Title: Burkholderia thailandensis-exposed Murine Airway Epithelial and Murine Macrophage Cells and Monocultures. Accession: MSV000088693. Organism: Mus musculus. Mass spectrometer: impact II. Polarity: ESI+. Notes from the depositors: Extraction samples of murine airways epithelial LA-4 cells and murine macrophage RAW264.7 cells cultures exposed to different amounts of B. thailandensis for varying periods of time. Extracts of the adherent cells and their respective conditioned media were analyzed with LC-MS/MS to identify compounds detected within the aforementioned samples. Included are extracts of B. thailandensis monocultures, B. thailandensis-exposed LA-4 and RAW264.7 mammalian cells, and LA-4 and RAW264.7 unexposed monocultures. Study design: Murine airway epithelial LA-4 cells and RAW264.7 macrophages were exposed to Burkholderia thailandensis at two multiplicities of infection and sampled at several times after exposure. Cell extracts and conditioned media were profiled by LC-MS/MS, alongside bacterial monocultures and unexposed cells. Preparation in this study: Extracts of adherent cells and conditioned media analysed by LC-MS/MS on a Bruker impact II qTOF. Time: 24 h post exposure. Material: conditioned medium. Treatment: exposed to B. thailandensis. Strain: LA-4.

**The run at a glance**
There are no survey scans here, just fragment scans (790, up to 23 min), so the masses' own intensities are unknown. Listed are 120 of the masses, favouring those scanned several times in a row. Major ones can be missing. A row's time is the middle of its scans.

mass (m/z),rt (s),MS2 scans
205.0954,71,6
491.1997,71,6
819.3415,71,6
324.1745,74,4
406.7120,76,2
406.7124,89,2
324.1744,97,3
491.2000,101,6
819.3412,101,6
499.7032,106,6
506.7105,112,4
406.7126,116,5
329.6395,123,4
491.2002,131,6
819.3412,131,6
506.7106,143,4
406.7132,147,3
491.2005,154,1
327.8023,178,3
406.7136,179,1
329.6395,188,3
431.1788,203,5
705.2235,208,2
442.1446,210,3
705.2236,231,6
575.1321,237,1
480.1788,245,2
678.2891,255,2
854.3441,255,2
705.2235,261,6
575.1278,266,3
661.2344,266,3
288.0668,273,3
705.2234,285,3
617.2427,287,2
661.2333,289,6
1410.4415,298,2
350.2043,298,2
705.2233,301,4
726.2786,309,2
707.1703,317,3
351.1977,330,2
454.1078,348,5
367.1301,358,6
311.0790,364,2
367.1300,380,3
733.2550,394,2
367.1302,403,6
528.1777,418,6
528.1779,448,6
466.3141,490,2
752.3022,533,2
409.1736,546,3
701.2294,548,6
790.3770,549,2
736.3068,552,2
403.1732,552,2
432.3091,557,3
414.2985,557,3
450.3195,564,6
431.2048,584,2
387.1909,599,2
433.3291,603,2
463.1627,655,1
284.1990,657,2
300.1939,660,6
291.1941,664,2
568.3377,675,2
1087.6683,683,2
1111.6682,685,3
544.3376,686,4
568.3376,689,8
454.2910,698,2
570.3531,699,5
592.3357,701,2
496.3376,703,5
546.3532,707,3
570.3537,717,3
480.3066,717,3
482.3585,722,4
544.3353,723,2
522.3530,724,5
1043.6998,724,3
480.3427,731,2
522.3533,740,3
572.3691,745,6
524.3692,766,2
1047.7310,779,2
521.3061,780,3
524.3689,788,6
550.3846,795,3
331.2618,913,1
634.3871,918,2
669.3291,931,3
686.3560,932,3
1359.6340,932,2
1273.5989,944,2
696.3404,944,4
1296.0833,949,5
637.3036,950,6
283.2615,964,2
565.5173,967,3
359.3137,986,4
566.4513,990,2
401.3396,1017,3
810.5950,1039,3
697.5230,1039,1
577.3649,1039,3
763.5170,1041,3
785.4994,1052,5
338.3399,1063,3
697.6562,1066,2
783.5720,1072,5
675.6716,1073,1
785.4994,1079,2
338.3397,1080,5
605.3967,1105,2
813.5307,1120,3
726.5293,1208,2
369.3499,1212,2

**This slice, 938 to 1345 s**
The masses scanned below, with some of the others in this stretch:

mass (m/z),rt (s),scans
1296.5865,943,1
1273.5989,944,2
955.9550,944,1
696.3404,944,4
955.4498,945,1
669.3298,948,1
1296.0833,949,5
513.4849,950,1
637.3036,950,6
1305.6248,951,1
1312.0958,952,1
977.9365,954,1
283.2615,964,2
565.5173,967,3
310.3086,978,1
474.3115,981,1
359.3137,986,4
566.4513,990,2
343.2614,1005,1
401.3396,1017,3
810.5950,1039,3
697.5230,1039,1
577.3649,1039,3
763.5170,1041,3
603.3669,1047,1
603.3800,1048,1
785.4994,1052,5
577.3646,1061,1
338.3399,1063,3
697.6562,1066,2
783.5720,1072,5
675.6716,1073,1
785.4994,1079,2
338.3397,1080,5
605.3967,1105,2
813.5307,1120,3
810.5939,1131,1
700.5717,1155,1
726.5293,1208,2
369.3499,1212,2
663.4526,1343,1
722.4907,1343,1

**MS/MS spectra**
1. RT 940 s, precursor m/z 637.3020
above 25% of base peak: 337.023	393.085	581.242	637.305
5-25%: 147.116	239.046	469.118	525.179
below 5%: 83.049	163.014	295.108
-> Best ion formula, uncertain: C33H51O8P2+.
Assigned peaks: 83.049 C5H7O+; 147.116 C11H15+; 163.014 C5H8O4P+; 239.046 C11H12O4P+; 295.108 C15H20O4P+; 393.085 C15H23O8P2+; 525.179 C25H35O8P2+ (C8H16 lost); 637.305 C33H51O8P2+ (precursor)

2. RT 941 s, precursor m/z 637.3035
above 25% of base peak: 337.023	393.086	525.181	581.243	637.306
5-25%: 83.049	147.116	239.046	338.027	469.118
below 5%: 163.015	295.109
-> Low-mass fragments fit 147.116 C11H15+, 83.049 C5H7O+. Formula: undetermined. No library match.

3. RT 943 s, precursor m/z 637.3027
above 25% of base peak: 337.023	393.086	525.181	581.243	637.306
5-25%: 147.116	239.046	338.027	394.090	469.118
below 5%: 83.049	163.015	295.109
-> Low-mass fragments fit 147.116 C11H15+, 83.049 C5H7O+. Formula: undetermined. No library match.

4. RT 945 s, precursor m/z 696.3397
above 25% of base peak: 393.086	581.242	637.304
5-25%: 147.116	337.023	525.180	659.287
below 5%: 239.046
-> Low-mass fragments fit 147.116 C11H15+. Formula candidates: C44H46N3O5+ 0.09. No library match.

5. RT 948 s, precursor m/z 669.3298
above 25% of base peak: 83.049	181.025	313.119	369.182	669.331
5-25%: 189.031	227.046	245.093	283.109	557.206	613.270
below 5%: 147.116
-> Ion C34H55O9P2+, likely [M+H]+ of C34H54O9P2; structure open. A better scan would help confirm this.
Assigned peaks: 83.049 C5H7O+; 147.116 C11H15+; 181.025 C5H10O5P+; 189.031 C7H10O4P+; 227.046 C10H12O4P+; 245.093 C11H18O4P+; 369.182 C19H30O5P+; 669.331 C34H55O9P2+ (precursor)
Ranked candidates for C34H54O9P2 [M+H]+: 14% COP(=O)(OCC1(CO)COP(=O)(Oc2ccc(C(C)(C)C)cc2C(C)(C)C)OC1)Oc1ccc(C(C)(C)C)cc1C(C)(C)C (in silico); 86% other

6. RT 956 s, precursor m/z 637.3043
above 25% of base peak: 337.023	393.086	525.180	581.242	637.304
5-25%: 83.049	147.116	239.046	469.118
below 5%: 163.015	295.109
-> Tentatively CC(C)(C)c1ccc(OP2(=O)OCC3(CO2)COP(=O)(Oc2ccc(C(C)(C)C)cc2C(C)(C)C)OC3)c(C(C)(C)C)c1 (C33H50O8P2, [M+H]+).

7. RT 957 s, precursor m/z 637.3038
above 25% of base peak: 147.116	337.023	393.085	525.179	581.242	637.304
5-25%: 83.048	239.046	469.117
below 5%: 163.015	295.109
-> Tentatively CC(C)(C)c1ccc(OP2(=O)OCC3(CO2)COP(=O)(Oc2ccc(C(C)(C)C)cc2C(C)(C)C)OC3)c(C(C)(C)C)c1 (C33H50O8P2, [M+H]+).
Assigned peaks: 83.048 C5H7O+; 147.116 C11H15+; 163.015 C5H8O4P+; 239.046 C11H12O4P+; 393.085 C15H23O8P2+; 469.117 C21H27O8P2+ (C12H24 lost); 525.179 C25H35O8P2+ (C8H16 lost); 581.242 C29H43O8P2+ (C4H8 lost); 637.304 C33H51O8P2+ (precursor)
Ranked candidates for C33H50O8P2 [M+H]+: 63% CC(C)(C)c1ccc(OP2(=O)OCC3(CO2)COP(=O)(Oc2ccc(C(C)(C)C)cc2C(C)(C)C)OC3)c(C(C)(C)C)c1; 37% other

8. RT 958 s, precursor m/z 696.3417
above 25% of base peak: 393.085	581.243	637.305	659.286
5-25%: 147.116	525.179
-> Low-mass fragments fit 147.116 C11H15+. Formula candidates: C31H54NO16+ 0.27. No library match.

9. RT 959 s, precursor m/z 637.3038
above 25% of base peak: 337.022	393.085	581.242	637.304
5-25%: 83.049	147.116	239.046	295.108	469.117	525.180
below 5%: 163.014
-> Tentatively CC(C)(C)c1ccc(OP2(=O)OCC3(CO2)COP(=O)(Oc2ccc(C(C)(C)C)cc2C(C)(C)C)OC3)c(C(C)(C)C)c1 (C33H50O8P2, [M+H]+).
Assigned peaks: 83.049 C5H7O+; 147.116 C11H15+; 163.014 C5H8O4P+; 239.046 C11H12O4P+; 295.108 C15H20O4P+; 393.085 C15H23O8P2+; 469.117 C21H27O8P2+ (C12H24 lost); 581.242 C29H43O8P2+ (C4H8 lost); 637.304 C33H51O8P2+ (precursor)
Ranked candidates for C33H50O8P2 [M+H]+: 64% CC(C)(C)c1ccc(OP2(=O)OCC3(CO2)COP(=O)(Oc2ccc(C(C)(C)C)cc2C(C)(C)C)OC3)c(C(C)(C)C)c1; 36% other

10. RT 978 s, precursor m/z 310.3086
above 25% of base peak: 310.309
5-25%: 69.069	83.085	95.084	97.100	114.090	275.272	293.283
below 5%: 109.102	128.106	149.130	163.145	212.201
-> Ion C20H40NO+, likely [M+H]+ of C20H39NO; structure open.
Assigned peaks: 69.069 C5H9+; 83.085 C6H11+; 95.084 C7H11+; 97.100 C7H13+; 114.090 C6H12NO+ (C14H28 lost); 128.106 C7H14NO+ (C13H26 lost); 212.201 C13H26NO+ (C7H14 lost); 275.272 C20H35+ (H2O + NH3 lost); 293.283 C20H37O+ (NH3 lost); 310.309 C20H40NO+ (precursor)

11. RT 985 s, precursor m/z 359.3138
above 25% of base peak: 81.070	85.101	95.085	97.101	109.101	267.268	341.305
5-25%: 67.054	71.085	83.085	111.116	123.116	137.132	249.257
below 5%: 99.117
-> Likely the lipid MG 18:0 (C21H42O4, [M+H]+).
Assigned peaks: 67.054 C5H7+; 71.085 C5H11+; 81.070 C6H9+; 83.085 C6H11+; 85.101 C6H13+; 95.085 C7H11+; 97.101 C7H13+; 99.117 C7H15+; 109.101 C8H13+; 111.116 C8H15+; 123.116 C9H15+; 137.132 C10H17+; 249.257 C18H33+

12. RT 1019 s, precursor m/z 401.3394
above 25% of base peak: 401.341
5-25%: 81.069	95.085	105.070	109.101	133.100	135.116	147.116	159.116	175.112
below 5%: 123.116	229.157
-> Tentatively 7-Oxocholesterol, CC(C)CCCC(C)C1CCC2C3C(=O)C=C4CC(O)CCC4(C)C3CCC12C (C27H44O2, [M+H]+). Class: Steroids and steroid derivatives.
Assigned peaks: 81.069 C6H9+; 95.085 C7H11+; 105.070 C8H9+; 109.101 C8H13+; 123.116 C9H15+; 133.100 C10H13+; 135.116 C10H15+; 147.116 C11H15+; 159.116 C12H15+; 229.157 C16H21O+ (C11H24O lost); 401.341 C27H45O2+ (precursor)
Ranked candidates for C27H44O2 [M+H]+: 61% 7-Oxocholesterol, CC(C)CCCC(C)C1CCC2C3C(=O)C=C4CC(O)CCC4(C)C3CCC12C; 39% other

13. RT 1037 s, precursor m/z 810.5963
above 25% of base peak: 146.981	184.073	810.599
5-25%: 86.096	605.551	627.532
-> Composition C46H85NO8P+; not identified further. A better scan would help confirm this.

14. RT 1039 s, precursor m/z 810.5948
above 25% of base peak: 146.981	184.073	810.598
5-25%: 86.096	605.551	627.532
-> Composition C46H85NO8P+; not identified further. A better scan would help confirm this.

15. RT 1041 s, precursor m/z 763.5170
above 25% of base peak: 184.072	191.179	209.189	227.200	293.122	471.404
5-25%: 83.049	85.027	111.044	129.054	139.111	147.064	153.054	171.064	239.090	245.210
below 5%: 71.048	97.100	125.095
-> Low-mass fragments fit 153.054 C8H9O3+, 139.111 C9H15O+, 129.054 C6H9O3+, 111.044 C6H7O2+, 85.027 C4H5O2+, 83.049 C5H7O+. Formula: undetermined. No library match.

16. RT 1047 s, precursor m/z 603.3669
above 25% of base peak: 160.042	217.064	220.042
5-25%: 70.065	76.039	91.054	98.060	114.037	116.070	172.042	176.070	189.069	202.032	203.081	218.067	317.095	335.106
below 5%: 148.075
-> Low-mass fragments fit 116.070 C5H10NO2+, 98.060 C5H8NO+, 91.054 C7H7+, 76.039 C2H6NO2+, 70.065 C4H8N+. Formula: undetermined. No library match.

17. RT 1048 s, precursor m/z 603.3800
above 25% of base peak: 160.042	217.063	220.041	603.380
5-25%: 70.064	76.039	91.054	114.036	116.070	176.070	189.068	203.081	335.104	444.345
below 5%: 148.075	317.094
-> Best ion formula, uncertain: C34H55N2O5S+.
Assigned peaks: 70.064 C4H8N+; 76.039 C2H6NO2+; 91.054 C7H7+; 114.036 C5H8NS+; 116.070 C5H10NO2+; 148.075 C9H10NO+; 160.042 C6H10NO2S+; 176.070 C10H10NO2+; 203.081 C11H11N2O2+; 220.041 C11H10NO2S+; 335.104 C16H19N2O4S+; 444.345 C28H46NO3+ (C6H9NO2S lost); 603.380 C34H55N2O5S+ (precursor)

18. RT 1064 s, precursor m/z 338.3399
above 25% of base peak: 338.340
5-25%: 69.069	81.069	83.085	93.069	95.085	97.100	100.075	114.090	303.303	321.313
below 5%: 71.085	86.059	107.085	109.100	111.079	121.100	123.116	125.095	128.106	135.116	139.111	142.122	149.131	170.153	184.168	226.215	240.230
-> Ion C22H44NO+, likely [M+H]+ of C22H43NO; structure open.
Assigned peaks: 69.069 C5H9+; 71.085 C5H11+; 81.069 C6H9+; 83.085 C6H11+; 86.059 C4H8NO+; 93.069 C7H9+; 95.085 C7H11+; 97.100 C7H13+; 100.075 C5H10NO+; 107.085 C8H11+; 109.100 C8H13+; 111.079 C7H11O+; 114.090 C6H12NO+; 121.100 C9H13+; 123.116 C9H15+; 125.095 C8H13O+; 128.106 C7H14NO+; 135.116 C10H15+; 139.111 C9H15O+ (C13H29N lost); 142.122 C8H16NO+ (C14H28 lost); 149.131 C11H17+; 170.153 C10H20NO+ (C12H24 lost); 184.168 C11H22NO+ (C11H22 lost); 226.215 C14H28NO+ (C8H16 lost); 240.230 C15H30NO+ (C7H14 lost); 303.303 C22H39+ (H2O + NH3 lost); 321.313 C22H41O+ (NH3 lost); 338.340 C22H44NO+ (precursor)

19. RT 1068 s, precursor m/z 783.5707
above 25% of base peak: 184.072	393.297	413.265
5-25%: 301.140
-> Ion C46H80NaO8+, likely [M+Na]+ of C46H80O8; structure open.
Assigned peaks: 301.140 C16H22NaO4+

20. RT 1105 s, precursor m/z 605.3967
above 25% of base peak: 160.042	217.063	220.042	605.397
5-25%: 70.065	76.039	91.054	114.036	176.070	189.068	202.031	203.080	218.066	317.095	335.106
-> Ion C34H57N2O5S+, likely [M+H]+ of C34H56N2O5S; structure open.
Assigned peaks: 70.065 C4H8N+; 76.039 C2H6NO2+; 91.054 C7H7+; 114.036 C5H8NS+; 160.042 C6H10NO2S+; 176.070 C10H10NO2+; 202.031 C11H8NOS+; 203.080 C11H11N2O2+; 220.042 C11H10NO2S+; 605.397 C34H57N2O5S+ (precursor)
Ranked candidates for C34H56N2O5S [M+H]+: 21% CCCCCCCCCCCCCCCCCCOC(=O)C(NC(=O)Cc1ccccc1)C1NC(C(=O)O)C(C)(C)S1 (in silico); 79% other

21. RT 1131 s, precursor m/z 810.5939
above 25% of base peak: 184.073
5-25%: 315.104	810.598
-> Likely the lipid PC 38:4 (C46H84NO8P, [M+H]+). A better scan would help confirm this.
Assigned peaks: 184.073 C5H15NO4P+; 810.598 C46H85NO8P+ (precursor)

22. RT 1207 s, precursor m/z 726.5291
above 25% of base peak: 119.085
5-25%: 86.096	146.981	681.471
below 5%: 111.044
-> Low-mass fragments fit 119.085 C9H11+, 86.096 C5H12N+. Formula: undetermined. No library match.

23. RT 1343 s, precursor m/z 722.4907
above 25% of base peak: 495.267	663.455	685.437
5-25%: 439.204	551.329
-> Formula candidates: C35H74NNaO10P+ 0.17. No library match.

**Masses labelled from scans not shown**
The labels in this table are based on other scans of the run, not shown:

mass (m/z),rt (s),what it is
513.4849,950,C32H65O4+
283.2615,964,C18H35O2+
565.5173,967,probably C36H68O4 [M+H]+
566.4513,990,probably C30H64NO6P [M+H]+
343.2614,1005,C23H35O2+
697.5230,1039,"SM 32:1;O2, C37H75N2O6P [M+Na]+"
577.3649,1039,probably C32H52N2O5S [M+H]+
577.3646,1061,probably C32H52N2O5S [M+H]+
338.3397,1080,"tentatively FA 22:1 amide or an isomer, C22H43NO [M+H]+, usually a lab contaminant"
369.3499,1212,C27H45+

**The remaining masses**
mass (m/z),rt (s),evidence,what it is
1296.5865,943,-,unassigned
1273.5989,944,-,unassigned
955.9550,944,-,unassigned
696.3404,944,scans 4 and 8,unassigned
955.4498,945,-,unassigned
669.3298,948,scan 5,probably C34H54O9P2 [M+H]+
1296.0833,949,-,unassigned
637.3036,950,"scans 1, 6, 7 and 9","tentatively CC(C)(C)c1ccc(OP2(=O)OCC3(CO2)COP(=O)(Oc2ccc(C(C)(C)C)cc2C(C)(C)C)OC3)c(C(C)(C)C)c1, C33H50O8P2 [M+H]+, usually a lab contaminant"
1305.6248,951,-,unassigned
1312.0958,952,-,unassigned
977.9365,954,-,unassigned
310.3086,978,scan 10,probably C20H39NO [M+H]+
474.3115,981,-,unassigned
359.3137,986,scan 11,"likely MG 18:0, C21H42O4 [M+H]+"
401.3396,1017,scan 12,"tentatively 7-Oxocholesterol, C27H44O2 [M+H]+"
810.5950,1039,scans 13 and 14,probably C46H85NO8P+
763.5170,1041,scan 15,unassigned
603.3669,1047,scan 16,unassigned
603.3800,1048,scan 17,tentatively C34H55N2O5S+
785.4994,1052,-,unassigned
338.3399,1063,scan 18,probably C22H43NO [M+H]+
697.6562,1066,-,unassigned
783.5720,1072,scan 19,probably C46H80O8 [M+Na]+
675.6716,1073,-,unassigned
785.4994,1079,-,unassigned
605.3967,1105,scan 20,probably C34H56N2O5S [M+H]+
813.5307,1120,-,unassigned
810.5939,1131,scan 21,"likely PC 38:4, C46H84NO8P [M+H]+"
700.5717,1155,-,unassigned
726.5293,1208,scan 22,unassigned
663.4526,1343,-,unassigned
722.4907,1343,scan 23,unassigned